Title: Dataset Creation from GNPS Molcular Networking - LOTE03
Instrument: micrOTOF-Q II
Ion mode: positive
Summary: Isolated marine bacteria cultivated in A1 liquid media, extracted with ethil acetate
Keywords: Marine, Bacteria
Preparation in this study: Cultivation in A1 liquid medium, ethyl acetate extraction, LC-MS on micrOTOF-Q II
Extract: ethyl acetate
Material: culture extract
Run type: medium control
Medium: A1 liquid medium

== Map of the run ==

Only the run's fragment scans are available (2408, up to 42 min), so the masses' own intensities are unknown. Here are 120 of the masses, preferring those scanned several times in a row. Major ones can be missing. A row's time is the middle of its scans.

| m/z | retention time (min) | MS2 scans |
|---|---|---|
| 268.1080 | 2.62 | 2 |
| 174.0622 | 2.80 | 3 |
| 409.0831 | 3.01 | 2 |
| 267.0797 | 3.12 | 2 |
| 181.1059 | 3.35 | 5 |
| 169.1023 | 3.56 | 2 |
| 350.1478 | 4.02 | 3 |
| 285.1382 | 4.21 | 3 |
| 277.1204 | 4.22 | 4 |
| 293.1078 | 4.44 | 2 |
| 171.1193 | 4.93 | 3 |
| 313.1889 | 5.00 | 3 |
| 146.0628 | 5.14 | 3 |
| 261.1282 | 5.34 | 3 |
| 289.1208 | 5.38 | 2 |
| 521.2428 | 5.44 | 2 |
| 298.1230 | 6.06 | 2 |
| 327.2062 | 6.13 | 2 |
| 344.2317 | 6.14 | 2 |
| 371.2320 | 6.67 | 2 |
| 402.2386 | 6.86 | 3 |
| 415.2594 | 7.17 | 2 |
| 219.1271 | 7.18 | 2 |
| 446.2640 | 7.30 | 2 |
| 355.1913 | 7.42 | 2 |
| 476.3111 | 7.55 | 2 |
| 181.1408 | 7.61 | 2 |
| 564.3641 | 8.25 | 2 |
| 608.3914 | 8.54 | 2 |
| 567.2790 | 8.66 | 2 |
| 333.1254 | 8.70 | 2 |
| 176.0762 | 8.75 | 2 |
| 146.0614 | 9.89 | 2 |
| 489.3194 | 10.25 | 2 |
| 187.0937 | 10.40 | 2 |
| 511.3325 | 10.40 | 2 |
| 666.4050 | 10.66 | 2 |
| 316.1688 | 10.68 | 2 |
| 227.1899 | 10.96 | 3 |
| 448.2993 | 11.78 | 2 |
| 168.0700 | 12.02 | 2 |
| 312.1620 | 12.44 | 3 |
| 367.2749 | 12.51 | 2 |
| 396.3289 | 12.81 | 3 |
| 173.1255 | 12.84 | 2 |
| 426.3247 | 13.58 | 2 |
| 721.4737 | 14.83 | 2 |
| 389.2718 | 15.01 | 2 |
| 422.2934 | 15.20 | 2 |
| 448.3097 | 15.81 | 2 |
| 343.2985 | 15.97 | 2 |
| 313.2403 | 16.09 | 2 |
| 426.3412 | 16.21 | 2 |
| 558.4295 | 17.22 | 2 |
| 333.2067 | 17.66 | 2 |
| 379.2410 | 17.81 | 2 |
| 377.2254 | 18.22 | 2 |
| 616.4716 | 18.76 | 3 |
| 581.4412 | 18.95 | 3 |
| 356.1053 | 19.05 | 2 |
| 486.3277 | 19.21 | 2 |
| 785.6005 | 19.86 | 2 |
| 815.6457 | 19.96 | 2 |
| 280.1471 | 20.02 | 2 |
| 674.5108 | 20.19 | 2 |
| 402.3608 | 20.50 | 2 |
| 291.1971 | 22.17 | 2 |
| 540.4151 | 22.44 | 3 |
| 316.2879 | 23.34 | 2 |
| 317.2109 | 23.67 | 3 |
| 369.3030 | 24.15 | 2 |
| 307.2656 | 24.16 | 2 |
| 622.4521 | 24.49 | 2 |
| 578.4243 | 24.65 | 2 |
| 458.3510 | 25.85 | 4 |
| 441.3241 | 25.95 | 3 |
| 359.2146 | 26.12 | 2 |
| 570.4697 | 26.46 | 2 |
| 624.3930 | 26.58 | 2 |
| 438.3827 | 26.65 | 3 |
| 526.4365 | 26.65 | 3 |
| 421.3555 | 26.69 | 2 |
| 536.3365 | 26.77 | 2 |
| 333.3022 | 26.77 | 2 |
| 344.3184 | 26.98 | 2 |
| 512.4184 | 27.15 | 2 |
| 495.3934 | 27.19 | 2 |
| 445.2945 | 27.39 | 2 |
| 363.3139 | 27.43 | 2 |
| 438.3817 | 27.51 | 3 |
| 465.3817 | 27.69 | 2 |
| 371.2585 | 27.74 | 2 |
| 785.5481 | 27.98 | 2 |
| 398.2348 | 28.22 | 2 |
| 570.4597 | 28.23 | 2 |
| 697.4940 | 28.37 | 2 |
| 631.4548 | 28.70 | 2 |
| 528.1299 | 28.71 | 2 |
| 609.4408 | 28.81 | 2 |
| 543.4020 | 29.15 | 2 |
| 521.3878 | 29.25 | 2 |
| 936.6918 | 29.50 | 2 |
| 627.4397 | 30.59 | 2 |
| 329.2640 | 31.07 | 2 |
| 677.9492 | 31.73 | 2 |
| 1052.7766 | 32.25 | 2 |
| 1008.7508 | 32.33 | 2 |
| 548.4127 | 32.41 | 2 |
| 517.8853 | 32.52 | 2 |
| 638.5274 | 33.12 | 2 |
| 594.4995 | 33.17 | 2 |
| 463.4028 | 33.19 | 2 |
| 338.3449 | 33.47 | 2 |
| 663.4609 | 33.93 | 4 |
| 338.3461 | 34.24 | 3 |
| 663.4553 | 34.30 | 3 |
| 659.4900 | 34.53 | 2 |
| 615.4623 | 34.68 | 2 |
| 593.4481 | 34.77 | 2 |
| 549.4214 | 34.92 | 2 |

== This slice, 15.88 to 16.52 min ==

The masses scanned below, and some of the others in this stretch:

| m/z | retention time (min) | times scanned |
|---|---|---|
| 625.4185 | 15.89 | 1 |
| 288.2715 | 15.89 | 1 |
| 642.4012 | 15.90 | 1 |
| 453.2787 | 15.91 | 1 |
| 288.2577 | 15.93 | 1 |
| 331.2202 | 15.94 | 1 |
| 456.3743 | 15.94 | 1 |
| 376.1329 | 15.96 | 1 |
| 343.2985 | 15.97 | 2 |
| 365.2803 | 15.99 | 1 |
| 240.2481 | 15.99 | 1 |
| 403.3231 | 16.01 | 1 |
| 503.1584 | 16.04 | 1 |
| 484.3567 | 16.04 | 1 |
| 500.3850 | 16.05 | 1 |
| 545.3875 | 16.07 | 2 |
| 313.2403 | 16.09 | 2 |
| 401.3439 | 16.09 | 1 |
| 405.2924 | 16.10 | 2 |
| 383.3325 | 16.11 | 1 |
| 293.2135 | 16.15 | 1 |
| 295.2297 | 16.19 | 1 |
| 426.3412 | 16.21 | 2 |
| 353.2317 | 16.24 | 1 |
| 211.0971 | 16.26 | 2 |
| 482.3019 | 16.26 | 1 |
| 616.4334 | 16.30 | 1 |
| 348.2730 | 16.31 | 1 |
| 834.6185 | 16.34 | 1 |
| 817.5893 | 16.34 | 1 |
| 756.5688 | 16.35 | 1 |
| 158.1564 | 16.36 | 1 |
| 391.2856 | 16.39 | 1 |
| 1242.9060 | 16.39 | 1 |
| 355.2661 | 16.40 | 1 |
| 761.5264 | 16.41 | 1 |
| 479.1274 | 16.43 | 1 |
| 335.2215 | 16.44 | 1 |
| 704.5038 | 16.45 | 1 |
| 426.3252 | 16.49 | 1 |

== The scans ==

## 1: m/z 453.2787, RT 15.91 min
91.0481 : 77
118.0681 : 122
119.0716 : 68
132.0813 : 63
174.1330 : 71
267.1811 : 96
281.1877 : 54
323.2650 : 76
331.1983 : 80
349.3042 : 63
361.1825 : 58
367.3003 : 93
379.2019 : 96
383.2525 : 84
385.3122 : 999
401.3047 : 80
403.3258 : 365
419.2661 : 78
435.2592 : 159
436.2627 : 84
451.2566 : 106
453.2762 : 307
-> Best ion formula, uncertain: C27H37N2O4+. Much of the strong signal is not assigned to this ion.

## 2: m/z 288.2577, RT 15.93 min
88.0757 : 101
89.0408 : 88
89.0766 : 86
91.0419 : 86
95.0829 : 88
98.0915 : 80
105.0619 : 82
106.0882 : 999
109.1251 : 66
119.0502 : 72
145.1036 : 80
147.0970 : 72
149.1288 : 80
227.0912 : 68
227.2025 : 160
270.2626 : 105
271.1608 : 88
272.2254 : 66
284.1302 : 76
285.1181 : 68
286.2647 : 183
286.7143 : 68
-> Best ion formula, uncertain: C16H34NO3+.

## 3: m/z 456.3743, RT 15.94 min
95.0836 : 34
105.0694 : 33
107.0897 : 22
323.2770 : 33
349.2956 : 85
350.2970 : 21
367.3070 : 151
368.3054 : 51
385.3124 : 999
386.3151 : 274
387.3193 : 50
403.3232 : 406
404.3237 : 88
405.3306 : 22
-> Likely formula C26H46O5 ([M+NH4]+, ion C26H50NO5+). Confidence 0.95. Likely class: Steroids and steroid derivatives.
Ranked candidates for C26H46O5 [M+NH4]+: CC(O)C(O)CCC(C)C1CCC2C3C(O)CC4CC(O)CCC4(C)C3CC(O)C12C: 25%; CC(CCC(O)CCO)C1CCC2C3C(O)CC4CC(O)CCC4(C)C3CC(O)C12C: 22%; CC(CC(O)CCCO)C1CCC2C3C(O)CC4CC(O)CCC4(C)C3CC(O)C12C: 3%; something else: 50%
Annotated peaks: 349.2956 C19H41O5+ (loss of C7H9N); 385.3124 C26H41O2+; 403.3232 C26H43O3+ (loss of 2 H2O + NH3)

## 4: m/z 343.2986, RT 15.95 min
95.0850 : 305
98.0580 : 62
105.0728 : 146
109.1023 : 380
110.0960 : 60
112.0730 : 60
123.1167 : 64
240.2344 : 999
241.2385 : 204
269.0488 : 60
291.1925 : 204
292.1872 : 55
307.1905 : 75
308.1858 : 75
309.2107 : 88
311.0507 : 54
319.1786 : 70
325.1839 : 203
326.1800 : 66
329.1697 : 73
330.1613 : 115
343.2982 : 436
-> The ion is C19H39N2O3+.

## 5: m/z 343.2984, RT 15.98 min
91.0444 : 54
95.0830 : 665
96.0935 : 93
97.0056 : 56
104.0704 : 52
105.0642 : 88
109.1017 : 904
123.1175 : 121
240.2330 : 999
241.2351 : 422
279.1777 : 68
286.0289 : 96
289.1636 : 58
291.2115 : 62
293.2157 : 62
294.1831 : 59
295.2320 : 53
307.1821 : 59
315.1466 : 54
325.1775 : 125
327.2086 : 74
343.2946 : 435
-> The ion is C19H39N2O3+. Confidence 1.00. Likely class: Carboxylic acids and derivatives.
Annotated peaks: 104.0704 C4H10NO2+; 109.1017 C8H13+; 123.1175 C9H15+; 240.2330 C15H30NO+ (loss of C4H9NO2); 343.2946 precursor

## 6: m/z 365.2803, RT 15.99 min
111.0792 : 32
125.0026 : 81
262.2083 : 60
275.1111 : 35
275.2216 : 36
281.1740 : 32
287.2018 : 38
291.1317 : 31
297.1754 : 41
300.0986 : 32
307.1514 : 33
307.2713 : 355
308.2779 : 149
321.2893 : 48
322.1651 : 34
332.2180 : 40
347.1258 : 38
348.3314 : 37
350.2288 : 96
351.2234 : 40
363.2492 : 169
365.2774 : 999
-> [M+Na]+ of C19H38N2O3; a weak lead is Lauramidopropyl betaine, CCCCCCCCCCCC(=O)NCCC[N+](C)(C)CC(=O)[O-] or something close to it.

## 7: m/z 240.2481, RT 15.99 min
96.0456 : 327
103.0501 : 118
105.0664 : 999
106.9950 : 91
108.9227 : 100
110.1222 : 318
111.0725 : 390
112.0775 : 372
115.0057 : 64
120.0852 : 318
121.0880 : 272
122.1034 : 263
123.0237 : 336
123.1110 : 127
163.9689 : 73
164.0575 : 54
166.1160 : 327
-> No formula scored well. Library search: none.

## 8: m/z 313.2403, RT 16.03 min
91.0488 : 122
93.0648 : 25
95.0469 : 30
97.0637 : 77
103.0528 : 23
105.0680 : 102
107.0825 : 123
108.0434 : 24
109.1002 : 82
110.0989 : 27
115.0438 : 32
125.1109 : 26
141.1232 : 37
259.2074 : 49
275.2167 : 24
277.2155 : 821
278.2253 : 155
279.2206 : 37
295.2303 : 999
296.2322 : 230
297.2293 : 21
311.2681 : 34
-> Best ion formula, uncertain: C18H33O4+. The call may need more than this one scan.

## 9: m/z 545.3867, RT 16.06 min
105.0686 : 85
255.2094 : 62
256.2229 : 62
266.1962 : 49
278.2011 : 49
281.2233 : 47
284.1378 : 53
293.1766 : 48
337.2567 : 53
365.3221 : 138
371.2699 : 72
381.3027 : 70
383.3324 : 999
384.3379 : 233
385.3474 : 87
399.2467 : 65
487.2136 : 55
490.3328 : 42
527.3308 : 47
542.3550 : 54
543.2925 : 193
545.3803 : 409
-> Best ion formula, uncertain: C33H53O6+. Confidence 0.59.
Annotated peaks: 255.2094 C19H27+; 293.1766 C17H25O4+; 337.2567 C17H37O6+; 365.3221 C27H41+ (loss of C6H12O6); 381.3027 C23H41O4+ (loss of C10H12O2); 383.3324 C27H43O+ (loss of C6H10O5); 385.3474 C27H45O+ (loss of C6H8O5); 545.3803 precursor

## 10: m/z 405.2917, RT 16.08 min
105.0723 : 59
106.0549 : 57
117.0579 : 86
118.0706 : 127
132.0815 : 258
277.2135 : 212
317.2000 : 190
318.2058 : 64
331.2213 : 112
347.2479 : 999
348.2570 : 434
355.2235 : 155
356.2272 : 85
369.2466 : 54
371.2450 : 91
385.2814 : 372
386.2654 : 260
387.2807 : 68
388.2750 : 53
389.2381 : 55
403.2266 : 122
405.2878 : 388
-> Mass differences fit HF to 385.2814. By mass alone: 132.0815 C9H10N+. No formula scored well. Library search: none.

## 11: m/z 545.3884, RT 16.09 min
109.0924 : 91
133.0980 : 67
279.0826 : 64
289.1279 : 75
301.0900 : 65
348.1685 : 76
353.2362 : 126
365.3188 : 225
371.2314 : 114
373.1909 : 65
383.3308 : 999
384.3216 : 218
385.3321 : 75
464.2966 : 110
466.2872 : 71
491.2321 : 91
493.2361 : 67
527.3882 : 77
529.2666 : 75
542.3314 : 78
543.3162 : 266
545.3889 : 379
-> Best ion formula, uncertain: C33H53O6+. Confidence 0.80.
Annotated peaks: 365.3188 C27H41+ (loss of C6H12O6); 383.3308 C27H43O+ (loss of C6H10O5); 385.3321 C23H45O4+ (loss of C10H8O2); 545.3889 precursor

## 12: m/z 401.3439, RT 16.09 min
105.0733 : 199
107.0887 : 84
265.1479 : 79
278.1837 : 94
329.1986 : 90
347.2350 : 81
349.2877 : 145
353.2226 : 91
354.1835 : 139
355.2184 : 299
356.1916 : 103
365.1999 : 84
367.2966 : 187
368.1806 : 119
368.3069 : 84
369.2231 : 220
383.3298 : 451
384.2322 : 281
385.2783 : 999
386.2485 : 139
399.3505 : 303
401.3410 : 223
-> Best ion formula, uncertain: C27H45O2+. Much of the strong signal is not assigned to this ion.

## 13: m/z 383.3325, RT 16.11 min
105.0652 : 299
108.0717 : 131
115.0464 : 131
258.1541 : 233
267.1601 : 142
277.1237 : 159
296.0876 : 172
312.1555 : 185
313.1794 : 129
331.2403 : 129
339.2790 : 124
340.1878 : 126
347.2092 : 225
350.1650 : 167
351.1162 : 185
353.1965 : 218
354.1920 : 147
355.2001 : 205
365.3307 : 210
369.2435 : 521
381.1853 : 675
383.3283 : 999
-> Best ion formula, uncertain: C27H43O+. Another ion of the same compound would help confirm this. Much of the strong signal is not assigned to this ion.

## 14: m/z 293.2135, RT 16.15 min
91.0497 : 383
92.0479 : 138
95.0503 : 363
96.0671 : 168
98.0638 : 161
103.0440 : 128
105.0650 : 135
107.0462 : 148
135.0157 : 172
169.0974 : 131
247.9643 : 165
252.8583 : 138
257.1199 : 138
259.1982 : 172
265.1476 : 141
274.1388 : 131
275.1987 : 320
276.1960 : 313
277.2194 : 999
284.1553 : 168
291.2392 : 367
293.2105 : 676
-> Best ion formula, uncertain: C18H29O3+. Much of the strong signal is not assigned to this ion.

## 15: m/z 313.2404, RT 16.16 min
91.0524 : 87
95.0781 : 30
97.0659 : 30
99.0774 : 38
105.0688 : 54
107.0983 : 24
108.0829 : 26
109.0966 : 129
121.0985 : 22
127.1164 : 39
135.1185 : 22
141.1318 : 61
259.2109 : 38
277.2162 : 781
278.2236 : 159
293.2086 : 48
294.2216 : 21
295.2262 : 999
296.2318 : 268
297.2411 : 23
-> The ion is C18H33O4+. Another ion of the same compound would help confirm this. Confidence 0.91.
Annotated peaks: 105.0688 C8H9+; 277.2162 C18H29O2+ (loss of 2 H2O); 278.2236 C18H30O2+•; 295.2262 C18H31O3+ (loss of H2O)

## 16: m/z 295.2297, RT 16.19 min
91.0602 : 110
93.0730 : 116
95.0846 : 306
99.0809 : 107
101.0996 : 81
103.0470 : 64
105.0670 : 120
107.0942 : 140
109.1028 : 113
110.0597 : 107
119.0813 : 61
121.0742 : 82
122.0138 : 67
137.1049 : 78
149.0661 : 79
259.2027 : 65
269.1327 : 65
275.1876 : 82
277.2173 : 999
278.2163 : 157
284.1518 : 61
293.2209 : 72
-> The ion is C18H31O3+. Confidence 1.00.
Annotated peaks: 95.0846 C7H11+; 99.0809 C6H11O+ (loss of C12H20O2); 277.2173 C18H29O2+ (loss of H2O)

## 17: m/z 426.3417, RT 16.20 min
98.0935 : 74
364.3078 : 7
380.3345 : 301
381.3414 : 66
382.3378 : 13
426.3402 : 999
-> Best ion formula, uncertain: C28H44NO2+. Confidence 0.89.
Annotated peaks: 380.3345 C27H42N+ (loss of CH2O2); 381.3414 C27H43N+•; 426.3402 precursor

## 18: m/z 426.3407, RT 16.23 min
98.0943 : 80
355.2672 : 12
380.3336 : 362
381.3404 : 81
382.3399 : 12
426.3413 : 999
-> Mass differences fit CH2O2 to 380.3336. Ranked ion formulas (unconfirmed): C28H44NO2+ 0.65. The first would be C28H43NO2 as [M+H]+. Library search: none.

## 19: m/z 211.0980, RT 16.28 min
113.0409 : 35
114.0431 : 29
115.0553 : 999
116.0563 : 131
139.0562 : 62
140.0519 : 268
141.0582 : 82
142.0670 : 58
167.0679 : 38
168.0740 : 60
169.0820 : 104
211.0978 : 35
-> Ranked ion formulas (unconfirmed): C11H15O4+ 0.28. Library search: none.

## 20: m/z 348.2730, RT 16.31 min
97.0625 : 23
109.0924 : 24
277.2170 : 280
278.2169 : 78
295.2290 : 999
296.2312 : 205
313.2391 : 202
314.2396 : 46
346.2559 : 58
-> Ranked ion formulas (unconfirmed): C25H34N+ 0.22. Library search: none.

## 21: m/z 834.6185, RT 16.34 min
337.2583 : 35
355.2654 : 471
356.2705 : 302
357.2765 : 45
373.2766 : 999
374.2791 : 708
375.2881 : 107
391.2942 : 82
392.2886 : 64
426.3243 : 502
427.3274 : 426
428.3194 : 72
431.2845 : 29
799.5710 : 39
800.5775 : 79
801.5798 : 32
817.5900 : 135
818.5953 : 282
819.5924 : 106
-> The ion is C48H84NO10+. Confidence 0.97. Likely class: Steroids and steroid derivatives.
Annotated peaks: 355.2654 C24H35O2+; 356.2705 C24H36O2+•; 375.2881 C24H39O3+; 426.3243 C24H44NO5+; 428.3194 C27H42NO3+; 818.5953 C48H82O10+•; 819.5924 C47H81NO10+•

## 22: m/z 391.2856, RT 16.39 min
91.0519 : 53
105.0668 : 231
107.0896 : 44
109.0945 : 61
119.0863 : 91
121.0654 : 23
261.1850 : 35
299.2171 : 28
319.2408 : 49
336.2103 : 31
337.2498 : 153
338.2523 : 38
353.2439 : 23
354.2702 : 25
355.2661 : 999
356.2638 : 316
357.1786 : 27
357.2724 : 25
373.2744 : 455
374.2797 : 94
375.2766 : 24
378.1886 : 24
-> Mass differences fit 3 H2O to 337.2498. By mass alone: 119.0863 C9H11+. No formula scored well. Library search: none.

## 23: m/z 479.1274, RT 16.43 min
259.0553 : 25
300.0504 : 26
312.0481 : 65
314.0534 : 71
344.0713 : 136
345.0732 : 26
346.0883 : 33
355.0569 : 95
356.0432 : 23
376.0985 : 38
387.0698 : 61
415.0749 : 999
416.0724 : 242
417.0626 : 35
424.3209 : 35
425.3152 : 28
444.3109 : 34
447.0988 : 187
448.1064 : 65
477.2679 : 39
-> Mass differences fit CH4O to 447.0988. Ranked ion formulas (unconfirmed): C23H22F3N2O4S+ 0.55. The first would be C23H21F3N2O4S as [M+H]+. Assuming C23H22F3N2O4S+: fragment formulas: 447.0988 C22H18F3N2O3S+, 415.0749 C21H14F3N2O2S+. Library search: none.

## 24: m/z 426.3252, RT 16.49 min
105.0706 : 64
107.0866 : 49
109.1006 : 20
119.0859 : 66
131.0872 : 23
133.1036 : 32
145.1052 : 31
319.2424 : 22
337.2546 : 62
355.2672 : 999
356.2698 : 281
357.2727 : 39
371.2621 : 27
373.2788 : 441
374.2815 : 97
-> Best ion formula, uncertain: C24H44NO5+. The call may need more than this one scan. Much of the strong signal is not assigned to this ion.

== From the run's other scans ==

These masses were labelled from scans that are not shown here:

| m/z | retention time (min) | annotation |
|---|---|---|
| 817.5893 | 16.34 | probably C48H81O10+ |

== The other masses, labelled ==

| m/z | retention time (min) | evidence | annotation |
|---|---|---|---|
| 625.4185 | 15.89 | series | probably an ethoxylated polymer, in a series with steps of C2H4O |
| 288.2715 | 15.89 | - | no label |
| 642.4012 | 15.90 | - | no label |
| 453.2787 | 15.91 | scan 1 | tentatively C27H37N2O4+ (the spectrum may be mixed) |
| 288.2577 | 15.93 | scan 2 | tentatively C16H34NO3+ |
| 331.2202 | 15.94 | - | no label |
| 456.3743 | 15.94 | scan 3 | probably C26H46O5 [M+NH4]+ |
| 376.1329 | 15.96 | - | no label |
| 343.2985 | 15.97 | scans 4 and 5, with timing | probably [M+H]+ of the molecule that gives 365.2803 (tentatively Lauramidopropyl betaine or an isomer), usually a lab contaminant |
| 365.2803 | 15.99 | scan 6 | tentatively Lauramidopropyl betaine or an isomer, C19H38N2O3 [M+Na]+, usually a lab contaminant |
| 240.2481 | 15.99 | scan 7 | no label |
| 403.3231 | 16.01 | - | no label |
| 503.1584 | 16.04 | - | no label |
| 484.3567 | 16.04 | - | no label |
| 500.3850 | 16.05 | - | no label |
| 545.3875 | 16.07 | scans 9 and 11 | tentatively C33H53O6+ |
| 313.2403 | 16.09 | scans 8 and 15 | tentatively C18H33O4+ |
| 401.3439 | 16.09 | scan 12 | tentatively C27H45O2+ (the spectrum may be mixed) |
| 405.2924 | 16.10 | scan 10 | no label |
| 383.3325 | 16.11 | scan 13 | tentatively C27H43O+ (the spectrum may be mixed) |
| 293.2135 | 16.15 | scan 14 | tentatively C18H29O3+ (the spectrum may be mixed) |
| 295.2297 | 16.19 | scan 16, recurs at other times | C18H31O3+ (perhaps background, or a peak's tail) |
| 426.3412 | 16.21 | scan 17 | tentatively C28H44NO2+ |
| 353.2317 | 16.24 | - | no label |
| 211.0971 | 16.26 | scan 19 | no label |
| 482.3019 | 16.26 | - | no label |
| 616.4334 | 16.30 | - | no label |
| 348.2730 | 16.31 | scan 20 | no label |
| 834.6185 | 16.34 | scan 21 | C48H84NO10+ |
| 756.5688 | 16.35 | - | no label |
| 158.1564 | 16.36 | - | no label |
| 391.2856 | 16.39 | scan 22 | no label |
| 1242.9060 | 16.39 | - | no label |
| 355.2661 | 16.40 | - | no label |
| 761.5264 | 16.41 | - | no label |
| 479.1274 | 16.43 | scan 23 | no label |
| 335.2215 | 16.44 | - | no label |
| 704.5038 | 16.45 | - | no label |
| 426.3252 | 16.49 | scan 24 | tentatively C24H44NO5+ (the spectrum may be mixed) |

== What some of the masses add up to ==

- At 15.99 min, 2 masses probably come from one molecule, tentatively Lauramidopropyl betaine or an isomer (C19H38N2O3), usually a lab contaminant: 365.2803 [M+Na]+ and 343.2985 [M+H]+.